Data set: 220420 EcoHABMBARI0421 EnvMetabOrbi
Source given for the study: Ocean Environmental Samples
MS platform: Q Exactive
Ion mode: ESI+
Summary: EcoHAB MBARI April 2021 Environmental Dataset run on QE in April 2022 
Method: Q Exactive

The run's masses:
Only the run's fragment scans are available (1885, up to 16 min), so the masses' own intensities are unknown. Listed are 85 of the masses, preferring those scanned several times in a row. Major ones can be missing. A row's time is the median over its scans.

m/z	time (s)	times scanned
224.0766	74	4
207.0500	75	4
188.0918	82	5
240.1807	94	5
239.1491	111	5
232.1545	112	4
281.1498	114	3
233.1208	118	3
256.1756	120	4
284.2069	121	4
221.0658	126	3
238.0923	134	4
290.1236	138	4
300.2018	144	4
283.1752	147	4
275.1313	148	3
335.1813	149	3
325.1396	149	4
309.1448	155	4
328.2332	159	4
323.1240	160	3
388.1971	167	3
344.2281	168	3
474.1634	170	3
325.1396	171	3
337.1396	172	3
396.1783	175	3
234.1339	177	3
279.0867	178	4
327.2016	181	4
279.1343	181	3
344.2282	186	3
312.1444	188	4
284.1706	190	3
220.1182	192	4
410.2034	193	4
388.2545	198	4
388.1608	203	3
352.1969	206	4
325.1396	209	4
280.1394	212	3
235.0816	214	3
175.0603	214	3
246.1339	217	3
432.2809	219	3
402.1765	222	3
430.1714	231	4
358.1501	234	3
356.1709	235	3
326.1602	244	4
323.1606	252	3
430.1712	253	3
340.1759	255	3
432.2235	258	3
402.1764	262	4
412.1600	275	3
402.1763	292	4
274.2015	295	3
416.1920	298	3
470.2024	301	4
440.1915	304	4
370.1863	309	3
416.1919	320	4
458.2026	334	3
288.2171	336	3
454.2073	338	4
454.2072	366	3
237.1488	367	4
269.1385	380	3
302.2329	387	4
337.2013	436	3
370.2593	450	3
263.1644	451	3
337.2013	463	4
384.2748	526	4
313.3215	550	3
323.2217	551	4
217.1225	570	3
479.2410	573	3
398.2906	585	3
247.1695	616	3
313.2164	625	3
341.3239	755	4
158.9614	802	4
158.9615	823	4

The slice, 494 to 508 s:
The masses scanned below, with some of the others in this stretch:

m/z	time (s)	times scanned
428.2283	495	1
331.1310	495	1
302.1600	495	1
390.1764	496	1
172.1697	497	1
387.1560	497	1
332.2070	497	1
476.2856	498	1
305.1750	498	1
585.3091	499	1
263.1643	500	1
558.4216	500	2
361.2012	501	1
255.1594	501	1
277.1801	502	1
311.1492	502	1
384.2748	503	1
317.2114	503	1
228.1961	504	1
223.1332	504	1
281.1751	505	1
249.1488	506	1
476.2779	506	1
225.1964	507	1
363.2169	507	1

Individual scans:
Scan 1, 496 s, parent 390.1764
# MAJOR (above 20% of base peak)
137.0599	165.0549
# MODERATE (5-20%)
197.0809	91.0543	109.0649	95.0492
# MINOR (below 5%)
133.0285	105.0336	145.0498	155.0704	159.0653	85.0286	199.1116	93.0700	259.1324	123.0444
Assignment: Likely formula C17H24O9 ([M+NH4]+, ion C17H28NO9+).
Peaks:
  197.0809 C10H13O4+ (C7H15NO5 lost)
  165.0549 C9H9O3+
  137.0599 C8H9O2+
  133.0285 C8H5O2+
  109.0649 C7H9O+
  95.0492 C6H7O+
  91.0543 C7H7+

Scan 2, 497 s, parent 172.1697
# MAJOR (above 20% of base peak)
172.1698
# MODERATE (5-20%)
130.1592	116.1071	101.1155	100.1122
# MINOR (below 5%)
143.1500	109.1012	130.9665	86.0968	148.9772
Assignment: Likely formula C10H21NO ([M+H]+, ion C10H22NO+).
Peaks:
  172.1698 precursor
  130.1592 C8H20N+ (C2H2O lost)
  116.1071 C6H14NO+ (C4H8 lost)
  109.1012 C8H13+
  100.1122 C6H14N+ (C4H8O lost)
Candidates for C10H21NO [M+H]+, with the chance of each:
  N,N-Dibutylacetamide, CCCCN(CCCC)C(C)=O, p=12%
  something else, p=88%

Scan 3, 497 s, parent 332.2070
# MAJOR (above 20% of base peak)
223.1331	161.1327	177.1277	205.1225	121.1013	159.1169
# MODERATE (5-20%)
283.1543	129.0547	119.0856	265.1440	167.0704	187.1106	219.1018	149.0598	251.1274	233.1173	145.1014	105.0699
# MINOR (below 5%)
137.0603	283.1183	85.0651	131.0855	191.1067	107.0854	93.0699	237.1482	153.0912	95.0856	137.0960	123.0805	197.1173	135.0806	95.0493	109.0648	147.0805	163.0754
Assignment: Likely formula C16H26O6 ([M+NH4]+, ion C16H30NO6+).
Peaks:
  283.1543 C15H23O5+
  265.1440 C15H21O4+
  251.1274 C14H19O4+
  237.1482 C14H21O3+
  233.1173 C14H17O3+
  223.1331 C13H19O3+
  219.1018 C13H15O3+
  205.1225 C13H17O2+
  177.1277 C12H17O+
  167.0704 C9H11O3+
  161.1327 C12H17+
  159.1169 C12H15+
  153.0912 C9H13O2+ (C7H17NO4 lost)
  149.0598 C9H9O2+
  145.1014 C11H13+
  137.0960 C9H13O+ (C7H17NO5 lost)
  137.0603 C8H9O2+
  131.0855 C10H11+
  129.0547 C6H9O3+
  123.0805 C8H11O+
  121.1013 C9H13+
  119.0856 C9H11+
  107.0854 C8H11+
  105.0699 C8H9+
  95.0856 C7H11+
  93.0699 C7H9+
  85.0651 C5H9O+

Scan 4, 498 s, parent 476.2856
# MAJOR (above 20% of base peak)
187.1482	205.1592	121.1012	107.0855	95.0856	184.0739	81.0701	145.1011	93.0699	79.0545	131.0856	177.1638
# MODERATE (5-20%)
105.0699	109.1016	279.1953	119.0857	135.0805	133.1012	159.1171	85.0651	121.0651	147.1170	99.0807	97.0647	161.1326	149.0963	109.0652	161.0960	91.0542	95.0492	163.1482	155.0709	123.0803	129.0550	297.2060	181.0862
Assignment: Likely formula C23H38O9 ([M+NH4]+, ion C23H42NO9+).
Peaks:
  297.2060 C17H29O4+ (C6H13NO5 lost)
  279.1953 C17H27O3+ (C6H15NO6 lost)
  205.1592 C14H21O+
  187.1482 C14H19+
  181.0862 C10H13O3+
  177.1638 C13H21+
  163.1482 C12H19+
  161.1326 C12H17+
  161.0960 C11H13O+
  159.1171 C12H15+
  155.0709 C8H11O3+
  149.0963 C10H13O+
  147.1170 C11H15+
  145.1011 C11H13+
  135.0805 C9H11O+
  133.1012 C10H13+
  131.0856 C10H11+
  129.0550 C6H9O3+
  123.0803 C8H11O+
  121.1012 C9H13+
  121.0651 C8H9O+
  119.0857 C9H11+
  109.1016 C8H13+
  109.0652 C7H9O+
  107.0855 C8H11+
  105.0699 C8H9+
  99.0807 C6H11O+
  97.0647 C6H9O+
  95.0856 C7H11+
  95.0492 C6H7O+
  93.0699 C7H9+
  91.0542 C7H7+
  85.0651 C5H9O+
  81.0701 C6H9+
  79.0545 C6H7+

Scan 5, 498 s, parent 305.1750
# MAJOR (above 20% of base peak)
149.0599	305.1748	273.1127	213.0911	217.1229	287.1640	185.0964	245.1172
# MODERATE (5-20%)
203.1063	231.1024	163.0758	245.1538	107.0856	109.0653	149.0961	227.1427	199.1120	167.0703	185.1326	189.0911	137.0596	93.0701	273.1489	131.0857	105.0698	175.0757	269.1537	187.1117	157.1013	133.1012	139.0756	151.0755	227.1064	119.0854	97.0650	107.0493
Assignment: The ion is C18H25O4+.
Peaks:
  305.1748 precursor
  287.1640 C18H23O3+ (H2O lost)
  273.1489 C17H21O3+ (CH4O lost)
  269.1537 C18H21O2+ (2 H2O lost)
  245.1538 C16H21O2+ (C2H4O2 lost)
  245.1172 C15H17O3+ (C3H8O lost)
  231.1024 C14H15O3+ (C4H10O lost)
  227.1427 C16H19O+ (C2H6O3 lost)
  227.1064 C15H15O2+
  217.1229 C14H17O2+ (C4H8O2 lost)
  203.1063 C13H15O2+ (C5H10O2 lost)
  199.1120 C14H15O+ (C4H10O3 lost)
  189.0911 C12H13O2+ (C6H12O2 lost)
  187.1117 C13H15O+ (C5H10O3 lost)
  185.1326 C14H17+ (C4H8O4 lost)
  185.0964 C13H13O+ (C5H12O3 lost)
  175.0757 C11H11O2+ (C7H14O2 lost)
  167.0703 C9H11O3+ (C9H14O lost)
  163.0758 C10H11O2+ (C8H14O2 lost)
  157.1013 C12H13+ (C6H12O4 lost)
  151.0755 C9H11O2+ (C9H14O2 lost)
  149.0961 C10H13O+ (C8H12O3 lost)
  149.0599 C9H9O2+ (C9H16O2 lost)
  139.0756 C8H11O2+ (C10H14O2 lost)
  137.0596 C8H9O2+ (C10H16O2 lost)
  133.1012 C10H13+ (C8H12O4 lost)
  131.0857 C10H11+ (C8H14O4 lost)
  119.0854 C9H11+ (C9H14O4 lost)
  109.0653 C7H9O+ (C11H16O3 lost)
  107.0856 C8H11+ (C10H14O4 lost)
  107.0493 C7H7O+ (C11H18O3 lost)
  105.0698 C8H9+
  97.0650 C6H9O+
  93.0701 C7H9+
Candidates for C18H24O4 [M+H]+, with the chance of each:
  C=CCC1=C(C)C(O)(C=CC(C)=CC(=O)O)C(C)(C)CC1=O, p=8%
  CC(C=CC1(O)C(C)=C(C2CC2)C(=O)CC1(C)C)=CC(=O)O, p=5%
  C=CCC1(C)CC(=O)C=C(C)C1(O)C=CC(C)=CC(=O)OC, p=4%
  something else, p=83%

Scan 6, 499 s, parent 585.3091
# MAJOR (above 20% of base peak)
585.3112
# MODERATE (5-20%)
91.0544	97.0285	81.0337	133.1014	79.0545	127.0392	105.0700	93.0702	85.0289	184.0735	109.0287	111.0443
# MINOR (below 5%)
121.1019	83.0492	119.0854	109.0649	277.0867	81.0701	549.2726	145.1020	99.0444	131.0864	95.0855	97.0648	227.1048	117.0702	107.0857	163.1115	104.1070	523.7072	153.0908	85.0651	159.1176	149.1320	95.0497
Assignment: By mass alone: 163.1115 C11H15O+, 133.1014 C10H13+, 127.0392 C6H7O3+, 119.0854 C9H11+, 117.0702 C9H9+, 111.0443 C6H7O2+, 109.0649 C7H9O+, 109.0287 C6H5O2+, 107.0857 C8H11+, 105.0700 C8H9+, 104.1070 C5H14NO+, 99.0444 C5H7O2+, 97.0648 C6H9O+, 97.0285 C5H5O2+, 95.0855 C7H11+, 95.0497 C6H7O+, 93.0702 C7H9+, 91.0544 C7H7+, 85.0651 C5H9O+, 85.0289 C4H5O2+, 83.0492 C5H7O+, 81.0701 C6H9+, 81.0337 C5H5O+, 79.0545 C6H7+.

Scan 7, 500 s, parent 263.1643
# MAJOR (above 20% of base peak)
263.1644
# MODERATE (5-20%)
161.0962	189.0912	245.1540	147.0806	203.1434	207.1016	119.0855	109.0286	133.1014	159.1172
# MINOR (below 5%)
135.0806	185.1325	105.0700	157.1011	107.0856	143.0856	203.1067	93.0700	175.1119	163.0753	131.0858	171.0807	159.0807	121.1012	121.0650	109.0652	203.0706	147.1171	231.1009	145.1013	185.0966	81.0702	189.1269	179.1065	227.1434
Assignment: The ion is C16H23O3+.
Peaks:
  263.1644 precursor
  245.1540 C16H21O2+ (H2O lost)
  227.1434 C16H19O+ (2 H2O lost)
  207.1016 C12H15O3+ (C4H8 lost)
  203.1434 C14H19O+ (C2H4O2 lost)
  203.1067 C13H15O2+ (C3H8O lost)
  189.1269 C13H17O+ (C3H6O2 lost)
  189.0912 C12H13O2+ (C4H10O lost)
  185.1325 C14H17+ (C2H6O3 lost)
  185.0966 C13H13O+
  179.1065 C11H15O2+ (C5H8O lost)
  175.1119 C12H15O+ (C4H8O2 lost)
  163.0753 C10H11O2+ (C6H12O lost)
  161.0962 C11H13O+ (C5H10O2 lost)
  159.1172 C12H15+ (C4H8O3 lost)
  159.0807 C11H11O+ (C5H12O2 lost)
  157.1011 C12H13+ (C4H10O3 lost)
  147.1171 C11H15+ (C5H8O3 lost)
  147.0806 C10H11O+ (C6H12O2 lost)
  145.1013 C11H13+ (C5H10O3 lost)
  143.0856 C11H11+ (C5H12O3 lost)
  135.0806 C9H11O+ (C7H12O2 lost)
  133.1014 C10H13+ (C6H10O3 lost)
  131.0858 C10H11+ (C6H12O3 lost)
  121.1012 C9H13+ (C7H10O3 lost)
  121.0650 C8H9O+ (C8H14O2 lost)
  119.0855 C9H11+ (C7H12O3 lost)
  109.0652 C7H9O+ (C9H14O2 lost)
  109.0286 C6H5O2+ (C10H18O lost)
  107.0856 C8H11+ (C8H12O3 lost)
  105.0700 C8H9+ (C8H14O3 lost)
  93.0700 C7H9+ (C9H14O3 lost)
  81.0702 C6H9+ (C10H14O3 lost)

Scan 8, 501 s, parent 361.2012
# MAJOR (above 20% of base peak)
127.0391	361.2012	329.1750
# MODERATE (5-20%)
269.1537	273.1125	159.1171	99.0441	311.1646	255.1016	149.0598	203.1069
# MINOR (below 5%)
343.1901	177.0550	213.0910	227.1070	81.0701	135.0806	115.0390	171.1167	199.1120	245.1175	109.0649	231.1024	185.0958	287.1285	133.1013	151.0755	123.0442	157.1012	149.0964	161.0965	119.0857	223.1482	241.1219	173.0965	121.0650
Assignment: The ion is C21H29O5+.
Peaks:
  361.2012 precursor
  343.1901 C21H27O4+ (H2O lost)
  329.1750 C20H25O4+ (CH4O lost)
  311.1646 C20H23O3+
  273.1125 C16H17O4+ (C5H12O lost)
  269.1537 C18H21O2+ (C3H8O3 lost)
  203.1069 C13H15O2+ (C8H14O3 lost)
  159.1171 C12H15+
  149.0598 C9H9O2+
  127.0391 C6H7O3+
  99.0441 C5H7O2+

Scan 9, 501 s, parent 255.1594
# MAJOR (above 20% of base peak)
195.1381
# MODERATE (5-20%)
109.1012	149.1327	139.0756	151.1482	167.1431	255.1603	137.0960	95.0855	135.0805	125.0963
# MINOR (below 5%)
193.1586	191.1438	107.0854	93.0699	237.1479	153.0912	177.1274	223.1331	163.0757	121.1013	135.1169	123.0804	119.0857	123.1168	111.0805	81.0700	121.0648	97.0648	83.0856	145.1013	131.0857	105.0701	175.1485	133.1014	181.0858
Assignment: The ion is C14H23O4+.
Peaks:
  255.1603 precursor
  195.1381 C12H19O2+ (C2H4O2 lost)
  193.1586 C13H21O+ (CH2O3 lost)
  191.1438 C13H19O+ (CH2O2 + H2O lost)
  167.1431 C11H19O+ (C3H4O3 lost)
  151.1482 C11H19+ (C3H4O4 lost)
  149.1327 C11H17+ (C3H6O4 lost)
  139.0756 C8H11O2+ (C6H12O2 lost)
  137.0960 C9H13O+ (C5H10O3 lost)
  135.0805 C9H11O+ (C5H12O3 lost)
  125.0963 C8H13O+ (C6H10O3 lost)
  109.1012 C8H13+ (C6H10O4 lost)
  107.0854 C8H11+ (C6H12O4 lost)
  95.0855 C7H11+ (C7H12O4 lost)

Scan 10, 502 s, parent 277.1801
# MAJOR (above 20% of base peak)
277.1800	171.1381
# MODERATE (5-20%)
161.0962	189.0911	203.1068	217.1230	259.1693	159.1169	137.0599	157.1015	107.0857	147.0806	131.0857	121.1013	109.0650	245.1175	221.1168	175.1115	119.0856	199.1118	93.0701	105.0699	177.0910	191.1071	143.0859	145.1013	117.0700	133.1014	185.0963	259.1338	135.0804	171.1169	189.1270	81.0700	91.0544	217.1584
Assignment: The ion is C17H25O3+.
Peaks:
  277.1800 precursor
  259.1693 C17H23O2+ (H2O lost)
  221.1168 C13H17O3+ (C4H8 lost)
  217.1584 C15H21O+ (C2H4O2 lost)
  217.1230 C14H17O2+ (C3H8O lost)
  203.1068 C13H15O2+ (C4H10O lost)
  199.1118 C14H15O+
  191.1071 C12H15O2+ (C5H10O lost)
  189.1270 C13H17O+ (C4H8O2 lost)
  189.0911 C12H13O2+ (C5H12O lost)
  177.0910 C11H13O2+ (C6H12O lost)
  175.1115 C12H15O+ (C5H10O2 lost)
  171.1381 C10H19O2+ (C7H6O lost)
  171.1169 C13H15+ (C4H10O3 lost)
  161.0962 C11H13O+ (C6H12O2 lost)
  159.1169 C12H15+ (C5H10O3 lost)
  157.1015 C12H13+ (C5H12O3 lost)
  147.0806 C10H11O+ (C7H14O2 lost)
  145.1013 C11H13+ (C6H12O3 lost)
  143.0859 C11H11+ (C6H14O3 lost)
  137.0599 C8H9O2+ (C9H16O lost)
  135.0804 C9H11O+ (C8H14O2 lost)
  133.1014 C10H13+ (C7H12O3 lost)
  131.0857 C10H11+ (C7H14O3 lost)
  121.1013 C9H13+ (C8H12O3 lost)
  119.0856 C9H11+ (C8H14O3 lost)
  117.0700 C9H9+ (C8H16O3 lost)
  109.0650 C7H9O+ (C10H16O2 lost)
  107.0857 C8H11+ (C9H14O3 lost)
  105.0699 C8H9+ (C9H16O3 lost)
  93.0701 C7H9+ (C10H16O3 lost)
  91.0544 C7H7+ (C10H18O3 lost)
  81.0700 C6H9+ (C11H16O3 lost)

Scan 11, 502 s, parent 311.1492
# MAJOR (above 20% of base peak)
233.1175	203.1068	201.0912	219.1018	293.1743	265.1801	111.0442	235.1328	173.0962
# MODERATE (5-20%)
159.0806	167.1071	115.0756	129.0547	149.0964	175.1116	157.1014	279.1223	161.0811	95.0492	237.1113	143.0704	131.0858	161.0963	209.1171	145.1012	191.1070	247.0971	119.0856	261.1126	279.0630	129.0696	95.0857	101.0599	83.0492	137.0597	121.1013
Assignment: Likely formula C16H22O6 ([M+H]+, ion C16H23O6+).
Peaks:
  279.1223 C15H19O5+ (CH4O lost)
  261.1126 C15H17O4+
  247.0971 C14H15O4+
  235.1328 C14H19O3+ (C2H4O3 lost)
  233.1175 C14H17O3+ (C2H6O3 lost)
  219.1018 C13H15O3+ (C3H8O3 lost)
  209.1171 C12H17O3+ (C4H6O3 lost)
  203.1068 C13H15O2+ (C3H8O4 lost)
  201.0912 C13H13O2+
  191.1070 C12H15O2+ (C4H8O4 lost)
  175.1116 C12H15O+ (C4H8O5 lost)
  173.0962 C12H13O+ (C4H10O5 lost)
  167.1071 C10H15O2+ (C6H8O4 lost)
  161.0963 C11H13O+ (C5H10O5 lost)
  161.0811 C7H13O4+ (C9H10O2 lost)
  159.0806 C11H11O+ (C5H12O5 lost)
  157.1014 C12H13+ (C4H10O6 lost)
  149.0964 C10H13O+ (C6H10O5 lost)
  145.1012 C11H13+ (C5H10O6 lost)
  143.0704 C7H11O3+ (C9H12O3 lost)
  137.0597 C8H9O2+ (C8H14O4 lost)
  131.0858 C10H11+ (C6H12O6 lost)
  129.0696 C10H9+ (C6H14O6 lost)
  129.0547 C6H9O3+ (C10H14O3 lost)
  121.1013 C9H13+ (C7H10O6 lost)
  119.0856 C9H11+ (C7H12O6 lost)
  115.0756 C6H11O2+ (C10H12O4 lost)
  111.0442 C6H7O2+
  101.0599 C5H9O2+
  95.0857 C7H11+
  95.0492 C6H7O+
  83.0492 C5H7O+

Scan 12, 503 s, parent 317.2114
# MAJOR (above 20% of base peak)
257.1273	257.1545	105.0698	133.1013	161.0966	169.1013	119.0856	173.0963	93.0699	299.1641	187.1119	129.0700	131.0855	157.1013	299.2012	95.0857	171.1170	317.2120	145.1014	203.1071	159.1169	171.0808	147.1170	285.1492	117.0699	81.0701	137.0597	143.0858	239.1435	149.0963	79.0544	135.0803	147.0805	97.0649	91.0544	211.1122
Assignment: Likely formula C20H28O3 ([M+H]+, ion C20H29O3+).
Peaks:
  317.2120 precursor
  299.2012 C20H27O2+ (H2O lost)
  257.1545 C17H21O2+ (C3H8O lost)
  239.1435 C17H19O+
  203.1071 C13H15O2+ (C7H14O lost)
  187.1119 C13H15O+ (C7H14O2 lost)
  173.0963 C12H13O+ (C8H16O2 lost)
  171.1170 C13H15+ (C7H14O3 lost)
  171.0808 C12H11O+ (C8H18O2 lost)
  169.1013 C13H13+ (C7H16O3 lost)
  161.0966 C11H13O+ (C9H16O2 lost)
  159.1169 C12H15+ (C8H14O3 lost)
  157.1013 C12H13+ (C8H16O3 lost)
  149.0963 C10H13O+ (C10H16O2 lost)
  147.1170 C11H15+ (C9H14O3 lost)
  147.0805 C10H11O+ (C10H18O2 lost)
  145.1014 C11H13+ (C9H16O3 lost)
  143.0858 C11H11+ (C9H18O3 lost)
  137.0597 C8H9O2+ (C12H20O lost)
  135.0803 C9H11O+ (C11H18O2 lost)
  133.1013 C10H13+ (C10H16O3 lost)
  131.0855 C10H11+ (C10H18O3 lost)
  129.0700 C10H9+ (C10H20O3 lost)
  119.0856 C9H11+ (C11H18O3 lost)
  117.0699 C9H9+
  105.0698 C8H9+
  97.0649 C6H9O+
  95.0857 C7H11+
  93.0699 C7H9+
  91.0544 C7H7+
  81.0701 C6H9+
  79.0544 C6H7+
Candidates for C20H28O3 [M+H]+, with the chance of each:
  CC(C)c1ccc2c(c1)C(O)CC1C(C)(C(=O)O)CCCC21C, p=15%
  CCC=CCC=CC=CC=CC1OC(=O)CCCC=CCC1O, p=4%
  something else, p=81%

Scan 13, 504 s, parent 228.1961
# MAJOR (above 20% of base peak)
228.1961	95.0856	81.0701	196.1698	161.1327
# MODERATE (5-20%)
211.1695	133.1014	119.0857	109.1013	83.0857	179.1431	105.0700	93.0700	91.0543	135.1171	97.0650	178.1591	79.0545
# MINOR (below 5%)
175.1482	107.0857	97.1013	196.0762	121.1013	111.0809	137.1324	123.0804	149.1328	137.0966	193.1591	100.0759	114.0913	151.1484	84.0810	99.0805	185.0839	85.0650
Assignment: The ion is C13H26NO2+.
Peaks:
  228.1961 precursor
  211.1695 C13H23O2+ (NH3 lost)
  196.1698 C12H22NO+ (CH4O lost)
  193.1591 C13H21O+ (H2O + NH3 lost)
  179.1431 C12H19O+
  178.1591 C12H20N+
  175.1482 C13H19+ (2 H2O + NH3 lost)
  161.1327 C12H17+
  151.1484 C11H19+ (C2H7NO2 lost)
  149.1328 C11H17+
  137.1324 C10H17+ (C3H9NO2 lost)
  135.1171 C10H15+
  133.1014 C10H13+
  123.0804 C8H11O+
  121.1013 C9H13+
  119.0857 C9H11+
  114.0913 C6H12NO+ (C7H14O lost)
  111.0809 C7H11O+ (C6H15NO lost)
  109.1013 C8H13+ (C5H13NO2 lost)
  107.0857 C8H11+
  105.0700 C8H9+
  100.0759 C5H10NO+ (C8H16O lost)
  99.0805 C6H11O+ (C7H15NO lost)
  97.1013 C7H13+ (C6H13NO2 lost)
  97.0650 C6H9O+ (C7H17NO lost)
  95.0856 C7H11+ (C6H15NO2 lost)
  93.0700 C7H9+
  91.0543 C7H7+
  84.0810 C5H10N+ (C8H16O2 lost)
  83.0857 C6H11+ (C7H15NO2 lost)
  81.0701 C6H9+ (C7H17NO2 lost)
  79.0545 C6H7+

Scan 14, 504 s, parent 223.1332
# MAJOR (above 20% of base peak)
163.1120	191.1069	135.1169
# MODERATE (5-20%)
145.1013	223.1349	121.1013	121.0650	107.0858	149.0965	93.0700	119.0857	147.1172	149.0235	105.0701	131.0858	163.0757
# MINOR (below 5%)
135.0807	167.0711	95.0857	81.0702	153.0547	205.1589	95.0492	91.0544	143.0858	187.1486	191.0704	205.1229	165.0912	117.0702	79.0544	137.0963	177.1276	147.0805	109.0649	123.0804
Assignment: The ion is C13H19O3+.
Peaks:
  223.1349 precursor
  191.1069 C12H15O2+ (CH4O lost)
  163.1120 C11H15O+ (C2H4O2 lost)
  163.0757 C10H11O2+ (C3H8O lost)
  149.0965 C10H13O+ (C3H6O2 lost)
  147.1172 C11H15+ (C2H4O3 lost)
  145.1013 C11H13+ (C2H6O3 lost)
  135.1169 C10H15+ (C3H4O3 lost)
  135.0807 C9H11O+ (C4H8O2 lost)
  131.0858 C10H11+ (C3H8O3 lost)
  121.1013 C9H13+ (C4H6O3 lost)
  121.0650 C8H9O+ (C5H10O2 lost)
  119.0857 C9H11+ (C4H8O3 lost)
  107.0858 C8H11+ (C5H8O3 lost)
  105.0701 C8H9+ (C5H10O3 lost)
  93.0700 C7H9+ (C6H10O3 lost)

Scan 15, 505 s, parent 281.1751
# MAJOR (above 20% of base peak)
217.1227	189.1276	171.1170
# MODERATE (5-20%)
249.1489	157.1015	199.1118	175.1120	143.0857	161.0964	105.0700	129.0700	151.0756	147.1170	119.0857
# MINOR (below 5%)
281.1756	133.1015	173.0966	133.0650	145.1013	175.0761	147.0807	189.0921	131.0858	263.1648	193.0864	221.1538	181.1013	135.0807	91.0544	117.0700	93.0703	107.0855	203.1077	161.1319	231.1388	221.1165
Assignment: Likely formula C16H24O4 ([M+H]+, ion C16H25O4+).
Peaks:
  281.1756 precursor
  249.1489 C15H21O3+ (CH4O lost)
  217.1227 C14H17O2+
  199.1118 C14H15O+
  189.1276 C13H17O+ (C3H8O3 lost)
  175.1120 C12H15O+ (C4H10O3 lost)
  171.1170 C13H15+
  161.0964 C11H13O+ (C5H12O3 lost)
  151.0756 C9H11O2+ (C7H14O2 lost)
  147.1170 C11H15+ (C5H10O4 lost)
  143.0857 C11H11+
  133.1015 C10H13+ (C6H12O4 lost)
  133.0650 C9H9O+ (C7H16O3 lost)
  129.0700 C10H9+
  119.0857 C9H11+ (C7H14O4 lost)
  105.0700 C8H9+ (C8H16O4 lost)

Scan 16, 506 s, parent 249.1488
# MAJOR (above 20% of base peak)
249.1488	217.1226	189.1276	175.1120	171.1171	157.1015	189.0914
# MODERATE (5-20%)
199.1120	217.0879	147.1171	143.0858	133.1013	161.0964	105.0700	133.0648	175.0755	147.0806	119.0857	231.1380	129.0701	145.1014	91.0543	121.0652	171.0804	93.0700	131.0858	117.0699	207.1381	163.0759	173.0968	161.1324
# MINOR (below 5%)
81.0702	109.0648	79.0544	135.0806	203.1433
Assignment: The ion is C15H21O3+.
Peaks:
  249.1488 precursor
  231.1380 C15H19O2+ (H2O lost)
  217.1226 C14H17O2+ (CH4O lost)
  207.1381 C13H19O2+ (C2H2O lost)
  203.1433 C14H19O+ (CH2O2 lost)
  199.1120 C14H15O+
  189.1276 C13H17O+ (C2H4O2 lost)
  189.0914 C12H13O2+ (C3H8O lost)
  175.1120 C12H15O+ (C3H6O2 lost)
  175.0755 C11H11O2+ (C4H10O lost)
  173.0968 C12H13O+ (C3H8O2 lost)
  171.1171 C13H15+ (C2H6O3 lost)
  171.0804 C12H11O+
  163.0759 C10H11O2+ (C5H10O lost)
  161.1324 C12H17+ (C3H4O3 lost)
  161.0964 C11H13O+ (C4H8O2 lost)
  157.1015 C12H13+ (C3H8O3 lost)
  147.1171 C11H15+ (C4H6O3 lost)
  147.0806 C10H11O+ (C5H10O2 lost)
  145.1014 C11H13+ (C4H8O3 lost)
  143.0858 C11H11+ (C4H10O3 lost)
  135.0806 C9H11O+ (C6H10O2 lost)
  133.1013 C10H13+ (C5H8O3 lost)
  133.0648 C9H9O+ (C6H12O2 lost)
  131.0858 C10H11+ (C5H10O3 lost)
  129.0701 C10H9+ (C5H12O3 lost)
  121.0652 C8H9O+ (C7H12O2 lost)
  119.0857 C9H11+ (C6H10O3 lost)
  117.0699 C9H9+ (C6H12O3 lost)
  109.0648 C7H9O+ (C8H12O2 lost)
  105.0700 C8H9+ (C7H12O3 lost)
  93.0700 C7H9+ (C8H12O3 lost)
  91.0543 C7H7+ (C8H14O3 lost)
  81.0702 C6H9+ (C9H12O3 lost)
  79.0544 C6H7+ (C9H14O3 lost)

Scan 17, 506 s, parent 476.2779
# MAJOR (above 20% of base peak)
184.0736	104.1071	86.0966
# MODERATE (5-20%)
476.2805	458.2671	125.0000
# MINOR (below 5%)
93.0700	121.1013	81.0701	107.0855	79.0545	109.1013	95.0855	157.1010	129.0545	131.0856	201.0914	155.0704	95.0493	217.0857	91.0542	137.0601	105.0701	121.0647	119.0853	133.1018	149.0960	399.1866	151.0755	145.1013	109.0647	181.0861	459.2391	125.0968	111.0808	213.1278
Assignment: Fragments are those of a lysophosphatidylcholine. Mass fits LPC 15:3, C23H42NO7P, as [M+H]+.
Peaks:
  476.2805 precursor
  458.2671 C23H41NO6P+ (H2O lost)
  184.0736 C5H15NO4P+
  125.0000 C2H6O4P+
  104.1071 C5H14NO+
  86.0966 C5H12N+

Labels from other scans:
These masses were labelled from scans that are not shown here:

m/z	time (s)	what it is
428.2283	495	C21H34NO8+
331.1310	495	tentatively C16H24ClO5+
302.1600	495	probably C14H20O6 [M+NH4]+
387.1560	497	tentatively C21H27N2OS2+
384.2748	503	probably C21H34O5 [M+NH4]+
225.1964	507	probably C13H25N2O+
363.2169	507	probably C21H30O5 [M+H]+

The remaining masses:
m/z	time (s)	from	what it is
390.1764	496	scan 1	probably C17H24O9 [M+NH4]+
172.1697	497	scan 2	probably C10H21NO [M+H]+
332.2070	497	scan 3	probably C16H26O6 [M+NH4]+
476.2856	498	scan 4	probably C23H38O9 [M+NH4]+
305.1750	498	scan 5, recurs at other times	C18H25O4+ (perhaps background, or a peak's tail)
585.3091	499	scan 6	unlabelled
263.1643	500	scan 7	C16H23O3+
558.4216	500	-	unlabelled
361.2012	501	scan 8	C21H29O5+
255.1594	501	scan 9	C14H23O4+
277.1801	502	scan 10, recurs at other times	C17H25O3+ (perhaps background, or a peak's tail)
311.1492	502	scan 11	probably C16H22O6 [M+H]+
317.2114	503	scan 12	probably C20H28O3 [M+H]+
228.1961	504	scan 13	C13H26NO2+
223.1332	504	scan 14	C13H19O3+
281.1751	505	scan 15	probably C16H24O4 [M+H]+
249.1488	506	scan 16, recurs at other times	C15H21O3+ (perhaps background, or a peak's tail)
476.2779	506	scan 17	LPC 15:3, C23H42NO7P [M+H]+